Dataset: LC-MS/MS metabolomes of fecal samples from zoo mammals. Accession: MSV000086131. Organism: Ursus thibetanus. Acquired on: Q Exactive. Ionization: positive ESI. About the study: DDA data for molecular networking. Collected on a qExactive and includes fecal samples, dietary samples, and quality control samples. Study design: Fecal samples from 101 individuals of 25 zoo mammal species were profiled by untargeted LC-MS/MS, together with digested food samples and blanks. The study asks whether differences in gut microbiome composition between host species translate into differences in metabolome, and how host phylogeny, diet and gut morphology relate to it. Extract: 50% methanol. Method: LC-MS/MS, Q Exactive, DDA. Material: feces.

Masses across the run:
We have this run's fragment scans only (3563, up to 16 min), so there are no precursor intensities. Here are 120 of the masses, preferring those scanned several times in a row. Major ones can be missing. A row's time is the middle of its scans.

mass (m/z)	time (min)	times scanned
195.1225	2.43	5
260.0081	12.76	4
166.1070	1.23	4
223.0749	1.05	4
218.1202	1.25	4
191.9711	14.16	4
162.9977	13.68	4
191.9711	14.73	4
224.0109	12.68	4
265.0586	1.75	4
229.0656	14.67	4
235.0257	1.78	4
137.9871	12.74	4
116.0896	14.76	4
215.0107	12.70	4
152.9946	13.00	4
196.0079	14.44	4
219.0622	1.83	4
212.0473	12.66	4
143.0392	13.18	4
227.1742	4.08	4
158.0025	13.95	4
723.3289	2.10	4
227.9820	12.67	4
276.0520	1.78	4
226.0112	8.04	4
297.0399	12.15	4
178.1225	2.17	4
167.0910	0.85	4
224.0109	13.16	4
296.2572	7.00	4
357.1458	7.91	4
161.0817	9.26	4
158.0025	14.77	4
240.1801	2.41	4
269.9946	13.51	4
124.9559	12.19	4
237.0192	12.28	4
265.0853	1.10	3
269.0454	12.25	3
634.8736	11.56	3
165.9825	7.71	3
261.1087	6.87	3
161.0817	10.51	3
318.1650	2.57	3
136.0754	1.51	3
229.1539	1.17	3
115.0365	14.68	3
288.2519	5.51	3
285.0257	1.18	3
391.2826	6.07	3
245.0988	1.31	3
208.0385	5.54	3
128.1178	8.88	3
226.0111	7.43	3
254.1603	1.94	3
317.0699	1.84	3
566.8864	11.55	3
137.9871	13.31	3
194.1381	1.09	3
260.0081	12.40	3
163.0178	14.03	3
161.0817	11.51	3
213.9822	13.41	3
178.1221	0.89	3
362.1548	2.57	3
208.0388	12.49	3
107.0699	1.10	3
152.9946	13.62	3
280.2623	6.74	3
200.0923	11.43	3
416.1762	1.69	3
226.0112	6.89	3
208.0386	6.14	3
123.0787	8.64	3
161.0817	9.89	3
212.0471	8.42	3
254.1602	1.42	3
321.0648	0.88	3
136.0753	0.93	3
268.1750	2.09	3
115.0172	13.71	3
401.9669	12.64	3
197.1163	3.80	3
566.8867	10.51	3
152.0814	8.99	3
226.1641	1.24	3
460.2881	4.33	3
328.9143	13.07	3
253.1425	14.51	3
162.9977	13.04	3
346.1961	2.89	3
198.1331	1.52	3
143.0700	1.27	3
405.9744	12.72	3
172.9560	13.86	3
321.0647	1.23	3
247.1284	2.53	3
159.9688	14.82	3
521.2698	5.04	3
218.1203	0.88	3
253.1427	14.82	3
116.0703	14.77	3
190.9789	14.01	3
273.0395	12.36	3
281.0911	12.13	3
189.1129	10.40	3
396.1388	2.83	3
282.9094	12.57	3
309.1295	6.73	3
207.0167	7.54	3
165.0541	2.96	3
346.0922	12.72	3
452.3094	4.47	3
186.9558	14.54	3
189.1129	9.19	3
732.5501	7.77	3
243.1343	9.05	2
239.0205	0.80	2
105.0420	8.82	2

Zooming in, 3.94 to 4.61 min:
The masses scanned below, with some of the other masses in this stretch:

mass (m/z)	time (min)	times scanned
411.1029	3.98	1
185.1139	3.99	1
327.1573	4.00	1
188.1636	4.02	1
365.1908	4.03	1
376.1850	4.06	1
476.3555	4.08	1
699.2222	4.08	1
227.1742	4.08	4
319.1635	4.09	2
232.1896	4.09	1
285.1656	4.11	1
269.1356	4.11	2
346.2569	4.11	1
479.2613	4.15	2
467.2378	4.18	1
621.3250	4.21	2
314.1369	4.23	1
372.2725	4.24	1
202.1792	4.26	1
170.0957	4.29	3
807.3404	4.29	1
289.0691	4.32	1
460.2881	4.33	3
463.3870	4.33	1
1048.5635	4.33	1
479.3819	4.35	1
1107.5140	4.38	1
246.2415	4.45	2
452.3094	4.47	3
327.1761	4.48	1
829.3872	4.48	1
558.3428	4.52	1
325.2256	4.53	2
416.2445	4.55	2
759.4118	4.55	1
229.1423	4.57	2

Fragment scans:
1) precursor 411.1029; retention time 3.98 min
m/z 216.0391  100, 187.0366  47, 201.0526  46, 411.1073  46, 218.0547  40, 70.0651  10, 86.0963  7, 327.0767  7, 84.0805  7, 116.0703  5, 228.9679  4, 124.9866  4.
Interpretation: Ion C20H20NaO8+, likely [M+Na]+ of C20H20O8; structure open. Estimated probability 0.79.
Chance of each structure for C20H20O8 [M+Na]+: COc1cc(C(=O)C(CO)Oc2ccc(C=CC(=O)O)cc2OC)ccc1O (in silico), p=0.13; COC1=C(O)C=CC(C=CC(=O)O)(Oc2ccc(C=CC(=O)O)cc2OC)C1, p=0.04; other, p=0.83
Peak assignments: 187.0366 = C9H8NaO3+; 201.0526 = C10H10NaO3+; 216.0391 = C10H9NaO4+•; 218.0547 = C10H11NaO4+•; 411.1073 = C20H20NaO8+ precursor

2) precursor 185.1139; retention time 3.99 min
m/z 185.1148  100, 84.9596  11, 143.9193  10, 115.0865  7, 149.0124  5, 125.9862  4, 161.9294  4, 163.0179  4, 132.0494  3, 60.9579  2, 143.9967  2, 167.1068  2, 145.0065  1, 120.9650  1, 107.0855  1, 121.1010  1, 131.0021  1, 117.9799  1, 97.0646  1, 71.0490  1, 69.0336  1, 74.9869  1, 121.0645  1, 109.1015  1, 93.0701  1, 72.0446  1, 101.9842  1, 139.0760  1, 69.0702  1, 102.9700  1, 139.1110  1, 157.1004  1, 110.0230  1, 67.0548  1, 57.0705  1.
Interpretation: Fragments with one fitting formula: 115.0865 C5H11N2O+, 57.0705 C4H9+. No confident formula. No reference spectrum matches.

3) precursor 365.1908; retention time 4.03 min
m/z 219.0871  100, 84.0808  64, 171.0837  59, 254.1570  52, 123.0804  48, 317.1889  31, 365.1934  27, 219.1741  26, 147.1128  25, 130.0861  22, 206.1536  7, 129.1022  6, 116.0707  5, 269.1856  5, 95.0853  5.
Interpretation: Ion C16H33N2O3S2+, likely [M+H]+ of C16H32N2O3S2; structure open. Estimated probability 0.77. Likely class: Carboxylic acids and derivatives.
Chance of each structure for C16H32N2O3S2 [M+H]+: CSCCC(CCCCC(=O)NCCCCC(N)C(=O)O)SC (in silico), p=0.18; other, p=0.82
Peak assignments: 84.0808 = C5H10N+; 95.0853 = C7H11+; 116.0707 = C5H10NO2+; 123.0804 = C8H11O+; 129.1022 = C6H13N2O+; 130.0861 = C6H12NO2+; 147.1128 = C6H15N2O2+; 171.0837 = C9H15OS+; 206.1536 = C13H20NO+; 219.0871 = C10H19OS2+; 219.1741 = C15H23O+; 254.1570 = C14H24NOS+; 269.1856 = C14H25N2O3+; 317.1889 = C15H29N2O3S+ loss of CH4S; 365.1934 = C16H33N2O3S2+ precursor

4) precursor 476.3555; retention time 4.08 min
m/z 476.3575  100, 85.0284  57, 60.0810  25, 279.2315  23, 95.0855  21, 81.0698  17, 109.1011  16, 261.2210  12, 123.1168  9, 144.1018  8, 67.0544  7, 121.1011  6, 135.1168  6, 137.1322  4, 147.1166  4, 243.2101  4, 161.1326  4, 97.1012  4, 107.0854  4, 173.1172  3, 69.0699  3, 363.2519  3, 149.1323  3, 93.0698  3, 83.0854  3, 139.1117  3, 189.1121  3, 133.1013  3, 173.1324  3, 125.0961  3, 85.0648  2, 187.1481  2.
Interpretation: Tentatively the lipid CAR 18:0;O3 (C25H49NO7, [M+H]+). Estimated probability 0.80.
Peak assignments: 60.0810 = C3H10N+; 67.0544 = C5H7+; 69.0699 = C5H9+; 81.0698 = C6H9+; 83.0854 = C6H11+; 85.0284 = C4H5O2+; 85.0648 = C5H9O+; 93.0698 = C7H9+; 95.0855 = C7H11+; 97.1012 = C7H13+; 107.0854 = C8H11+; 109.1011 = C8H13+; 121.1011 = C9H13+; 123.1168 = C9H15+; 125.0961 = C8H13O+; 133.1013 = C10H13+; 135.1168 = C10H15+; 137.1322 = C10H17+; 139.1117 = C9H15O+; 144.1018 = C7H14NO2+; 147.1166 = C11H15+; 149.1323 = C11H17+; 161.1326 = C12H17+; 173.1172 = C9H17O3+; 173.1324 = C13H17+; 187.1481 = C14H19+; 189.1121 = C9H17O4+; 243.2101 = C18H27+; 261.2210 = C18H29O+; 363.2519 = C22H35O4+; 476.3575 = C25H50NO7+ precursor

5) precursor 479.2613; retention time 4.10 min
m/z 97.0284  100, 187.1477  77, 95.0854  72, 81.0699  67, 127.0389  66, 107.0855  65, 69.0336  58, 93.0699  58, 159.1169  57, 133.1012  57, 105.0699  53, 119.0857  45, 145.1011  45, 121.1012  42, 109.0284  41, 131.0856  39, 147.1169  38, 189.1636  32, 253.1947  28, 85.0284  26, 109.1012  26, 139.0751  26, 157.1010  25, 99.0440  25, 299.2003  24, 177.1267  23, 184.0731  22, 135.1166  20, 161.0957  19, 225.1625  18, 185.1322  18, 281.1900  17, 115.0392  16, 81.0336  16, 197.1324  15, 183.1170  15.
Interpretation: Tentative composition C26H39O8+. Estimated probability 0.74.
Peak assignments: 69.0336 = C4H5O+; 81.0336 = C5H5O+; 81.0699 = C6H9+; 85.0284 = C4H5O2+; 93.0699 = C7H9+; 95.0854 = C7H11+; 97.0284 = C5H5O2+; 99.0440 = C5H7O2+; 105.0699 = C8H9+; 107.0855 = C8H11+; 109.0284 = C6H5O2+; 109.1012 = C8H13+; 115.0392 = C5H7O3+; 119.0857 = C9H11+; 121.1012 = C9H13+; 127.0389 = C6H7O3+; 131.0856 = C10H11+; 133.1012 = C10H13+; 135.1166 = C10H15+; 139.0751 = C8H11O2+; 145.1011 = C11H13+; 147.1169 = C11H15+; 157.1010 = C12H13+; 159.1169 = C12H15+; 161.0957 = C11H13O+; 177.1267 = C12H17O+; 183.1170 = C14H15+; 185.1322 = C14H17+; 187.1477 = C14H19+; 189.1636 = C14H21+; 197.1324 = C15H17+; 253.1947 = C19H25+; 281.1900 = C20H25O+; 299.2003 = C20H27O2+

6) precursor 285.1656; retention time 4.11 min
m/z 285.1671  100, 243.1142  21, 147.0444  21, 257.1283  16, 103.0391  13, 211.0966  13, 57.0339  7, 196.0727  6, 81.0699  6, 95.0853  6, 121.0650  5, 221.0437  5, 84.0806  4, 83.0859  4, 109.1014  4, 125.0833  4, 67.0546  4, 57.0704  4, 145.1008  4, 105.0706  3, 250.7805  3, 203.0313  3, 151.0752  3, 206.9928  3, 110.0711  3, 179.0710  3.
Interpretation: Fragments with one fitting formula: 145.1008 C11H13+, 110.0711 C5H8N3+, 109.1014 C8H13+, 103.0391 C4H7O3+, 95.0853 C7H11+, 84.0806 C5H10N+, 83.0859 C6H11+, 81.0699 C6H9+, 67.0546 C5H7+, 57.0704 C4H9+, 57.0339 C3H5O+. Possible markers: 84.0806 (lysine or pipecolate immonium). No confident formula. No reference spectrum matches.

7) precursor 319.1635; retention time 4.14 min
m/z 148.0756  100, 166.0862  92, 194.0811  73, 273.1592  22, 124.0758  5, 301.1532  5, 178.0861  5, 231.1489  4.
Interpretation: Ion C17H23N2O4+, likely [M+H]+ of C17H22N2O4; structure open. Estimated probability 0.95.
Peak assignments: 124.0758 = C7H10NO+; 148.0756 = C9H10NO+; 166.0862 = C9H12NO2+; 178.0861 = C10H12NO2+; 194.0811 = C10H12NO3+; 231.1489 = C14H19N2O+ loss of C3H4O3; 273.1592 = C16H21N2O2+ loss of CH2O2

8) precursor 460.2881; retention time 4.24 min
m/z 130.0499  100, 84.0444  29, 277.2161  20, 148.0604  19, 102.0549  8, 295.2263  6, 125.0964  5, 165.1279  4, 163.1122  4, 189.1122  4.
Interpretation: Ion C23H42NO8+, likely [M+H]+ of C23H41NO8; structure open. Estimated probability 0.93.
Peak assignments: 84.0444 = C4H6NO+; 102.0549 = C4H8NO2+; 125.0964 = C8H13O+; 130.0499 = C5H8NO3+; 148.0604 = C5H10NO4+; 163.1122 = C11H15O+; 165.1279 = C11H17O+; 189.1122 = C9H17O4+; 277.2161 = C18H29O2+; 295.2263 = C18H31O3+

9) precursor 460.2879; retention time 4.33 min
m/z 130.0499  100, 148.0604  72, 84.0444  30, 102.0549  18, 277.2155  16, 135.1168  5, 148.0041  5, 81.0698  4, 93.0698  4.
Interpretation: Ion C23H42NO8+, likely [M+H]+ of C23H41NO8; structure open. Estimated probability 0.94.
Peak assignments: 81.0698 = C6H9+; 84.0444 = C4H6NO+; 93.0698 = C7H9+; 102.0549 = C4H8NO2+; 130.0499 = C5H8NO3+; 135.1168 = C10H15+; 148.0604 = C5H10NO4+; 277.2155 = C18H29O2+

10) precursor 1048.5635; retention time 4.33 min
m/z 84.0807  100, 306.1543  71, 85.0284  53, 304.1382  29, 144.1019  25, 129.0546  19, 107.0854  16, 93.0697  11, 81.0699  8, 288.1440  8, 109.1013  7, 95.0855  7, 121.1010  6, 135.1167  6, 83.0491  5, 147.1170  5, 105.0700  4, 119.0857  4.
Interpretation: Tentative composition C51H86NO21+. Estimated probability 0.66.
Peak assignments: 81.0699 = C6H9+; 83.0491 = C5H7O+; 84.0807 = C5H10N+; 85.0284 = C4H5O2+; 93.0697 = C7H9+; 95.0855 = C7H11+; 105.0700 = C8H9+; 107.0854 = C8H11+; 109.1013 = C8H13+; 119.0857 = C9H11+; 121.1010 = C9H13+; 129.0546 = C6H9O3+; 135.1167 = C10H15+; 144.1019 = C7H14NO2+; 147.1170 = C11H15+; 288.1440 = C13H22NO6+; 304.1382 = C13H22NO7+; 306.1543 = C13H24NO7+

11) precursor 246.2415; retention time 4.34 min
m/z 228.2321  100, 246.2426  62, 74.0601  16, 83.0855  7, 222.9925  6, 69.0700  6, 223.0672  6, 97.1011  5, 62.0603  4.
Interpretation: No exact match. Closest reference: N-(10-hydroxy-10-methylundecyl)acetamide, CC(=O)NCCCCCCCCCC(C)(C)O ([M+H]+ 244.2271), shifted by +2.0157 (+H2). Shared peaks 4, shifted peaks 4. That gives C14H31NO2 ([M+H]+). The link is tentative.
Peak assignments: 62.0603 = C2H8NO+; 69.0700 = C5H9+; 74.0601 = C3H8NO+; 83.0855 = C6H11+; 97.1011 = C7H13+; 228.2321 = C14H30NO+ loss of H2O; 246.2426 = C14H32NO2+ precursor

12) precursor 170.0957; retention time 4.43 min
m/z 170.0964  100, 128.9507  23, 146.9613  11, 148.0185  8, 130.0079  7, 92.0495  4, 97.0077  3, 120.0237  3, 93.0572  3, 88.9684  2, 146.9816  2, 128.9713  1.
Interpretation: Tentative composition C12H12N+.

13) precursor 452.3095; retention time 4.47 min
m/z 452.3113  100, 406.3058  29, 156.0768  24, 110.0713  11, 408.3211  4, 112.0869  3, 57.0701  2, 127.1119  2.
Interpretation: Ion C24H42N3O5+, likely [M+H]+ of C24H41N3O5; structure open. Estimated probability 0.92. Likely class: Carboxylic acids and derivatives.
Chance of each structure for C24H41N3O5 [M+H]+: O=C(O)CCCCCCCCCCCCCCCCC(=O)NC(Cc1cnc[nH]1)C(=O)O (in silico), p=0.12; O=C(CCCCCCCC1OC1CCCCCCCCO)NC(Cc1cnc[nH]1)C(=O)O (in silico), p=0.04; other, p=0.84
Peak assignments: 57.0701 = C4H9+; 110.0713 = C5H8N3+; 112.0869 = C5H10N3+; 127.1119 = C8H15O+; 156.0768 = C6H10N3O2+; 406.3058 = C23H40N3O3+ loss of CH2O2; 408.3211 = C23H42N3O3+ loss of CO2; 452.3113 = C24H42N3O5+ precursor

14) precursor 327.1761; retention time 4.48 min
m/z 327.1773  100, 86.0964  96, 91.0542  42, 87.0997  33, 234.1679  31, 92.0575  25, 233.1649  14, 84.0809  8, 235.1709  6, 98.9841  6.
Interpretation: Fragments with one fitting formula: 91.0542 C7H7+, 86.0964 C5H12N+, 84.0809 C5H10N+. Possible markers: 91.0542 (benzyl or tropylium), 86.0964 (leucine or isoleucine immonium). No confident formula. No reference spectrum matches.

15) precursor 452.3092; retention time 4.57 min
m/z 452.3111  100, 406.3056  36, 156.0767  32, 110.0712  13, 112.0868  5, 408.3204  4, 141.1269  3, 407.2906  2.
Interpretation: Ion C24H42N3O5+, likely [M+H]+ of C24H41N3O5; structure open. Estimated probability 0.92. Likely class: Carboxylic acids and derivatives.
Chance of each structure for C24H41N3O5 [M+H]+: O=C(O)CCCCCCCCCCCCCCCCC(=O)NC(Cc1cnc[nH]1)C(=O)O (in silico), p=0.12; O=C(CCCCCCCC1OC1CCCCCCCCO)NC(Cc1cnc[nH]1)C(=O)O (in silico), p=0.04; other, p=0.84
Peak assignments: 110.0712 = C5H8N3+; 112.0868 = C5H10N3+; 141.1269 = C9H17O+; 156.0767 = C6H10N3O2+; 406.3056 = C23H40N3O3+ loss of CH2O2; 407.2906 = C23H39N2O4+ loss of CH3NO; 408.3204 = C23H42N3O3+ loss of CO2; 452.3111 = C24H42N3O5+ precursor

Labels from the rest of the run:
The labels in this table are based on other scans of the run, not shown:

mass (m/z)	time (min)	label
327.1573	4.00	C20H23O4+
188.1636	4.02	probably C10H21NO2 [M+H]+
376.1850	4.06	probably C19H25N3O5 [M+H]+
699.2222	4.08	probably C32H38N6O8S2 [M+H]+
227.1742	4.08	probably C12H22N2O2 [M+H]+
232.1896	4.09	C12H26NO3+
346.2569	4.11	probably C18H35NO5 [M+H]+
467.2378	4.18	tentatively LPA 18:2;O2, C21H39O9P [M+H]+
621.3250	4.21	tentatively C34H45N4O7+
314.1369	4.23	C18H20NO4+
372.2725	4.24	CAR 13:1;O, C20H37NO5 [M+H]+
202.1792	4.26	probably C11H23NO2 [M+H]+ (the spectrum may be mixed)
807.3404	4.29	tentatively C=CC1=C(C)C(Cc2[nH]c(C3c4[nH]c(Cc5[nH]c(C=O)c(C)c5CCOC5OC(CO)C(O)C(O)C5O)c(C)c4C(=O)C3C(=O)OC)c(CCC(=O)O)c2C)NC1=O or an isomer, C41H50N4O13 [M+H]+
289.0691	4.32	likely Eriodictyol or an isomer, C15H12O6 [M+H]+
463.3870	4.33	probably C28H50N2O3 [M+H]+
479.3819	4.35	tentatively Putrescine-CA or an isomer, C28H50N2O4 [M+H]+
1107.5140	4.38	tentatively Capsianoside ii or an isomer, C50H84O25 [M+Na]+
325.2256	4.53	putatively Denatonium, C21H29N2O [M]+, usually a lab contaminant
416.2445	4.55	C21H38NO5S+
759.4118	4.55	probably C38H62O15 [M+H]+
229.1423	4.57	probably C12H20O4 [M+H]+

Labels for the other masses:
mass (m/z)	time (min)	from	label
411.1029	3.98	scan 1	probably C20H20O8 [M+Na]+
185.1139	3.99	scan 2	no label
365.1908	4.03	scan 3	probably C16H32N2O3S2 [M+H]+
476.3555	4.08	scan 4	tentatively CAR 18:0;O3, C25H49NO7 [M+H]+
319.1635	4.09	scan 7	probably C17H22N2O4 [M+H]+
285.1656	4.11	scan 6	no label
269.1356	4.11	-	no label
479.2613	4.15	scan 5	tentatively C26H39O8+
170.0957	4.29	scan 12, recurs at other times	tentatively C12H12N+ (perhaps background, or a peak's tail)
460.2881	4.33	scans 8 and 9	probably C23H41NO8 [M+H]+
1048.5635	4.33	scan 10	tentatively C51H86NO21+
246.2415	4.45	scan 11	probably C14H31NO2 [M+H]+
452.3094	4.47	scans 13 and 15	probably C24H41N3O5 [M+H]+
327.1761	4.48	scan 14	no label
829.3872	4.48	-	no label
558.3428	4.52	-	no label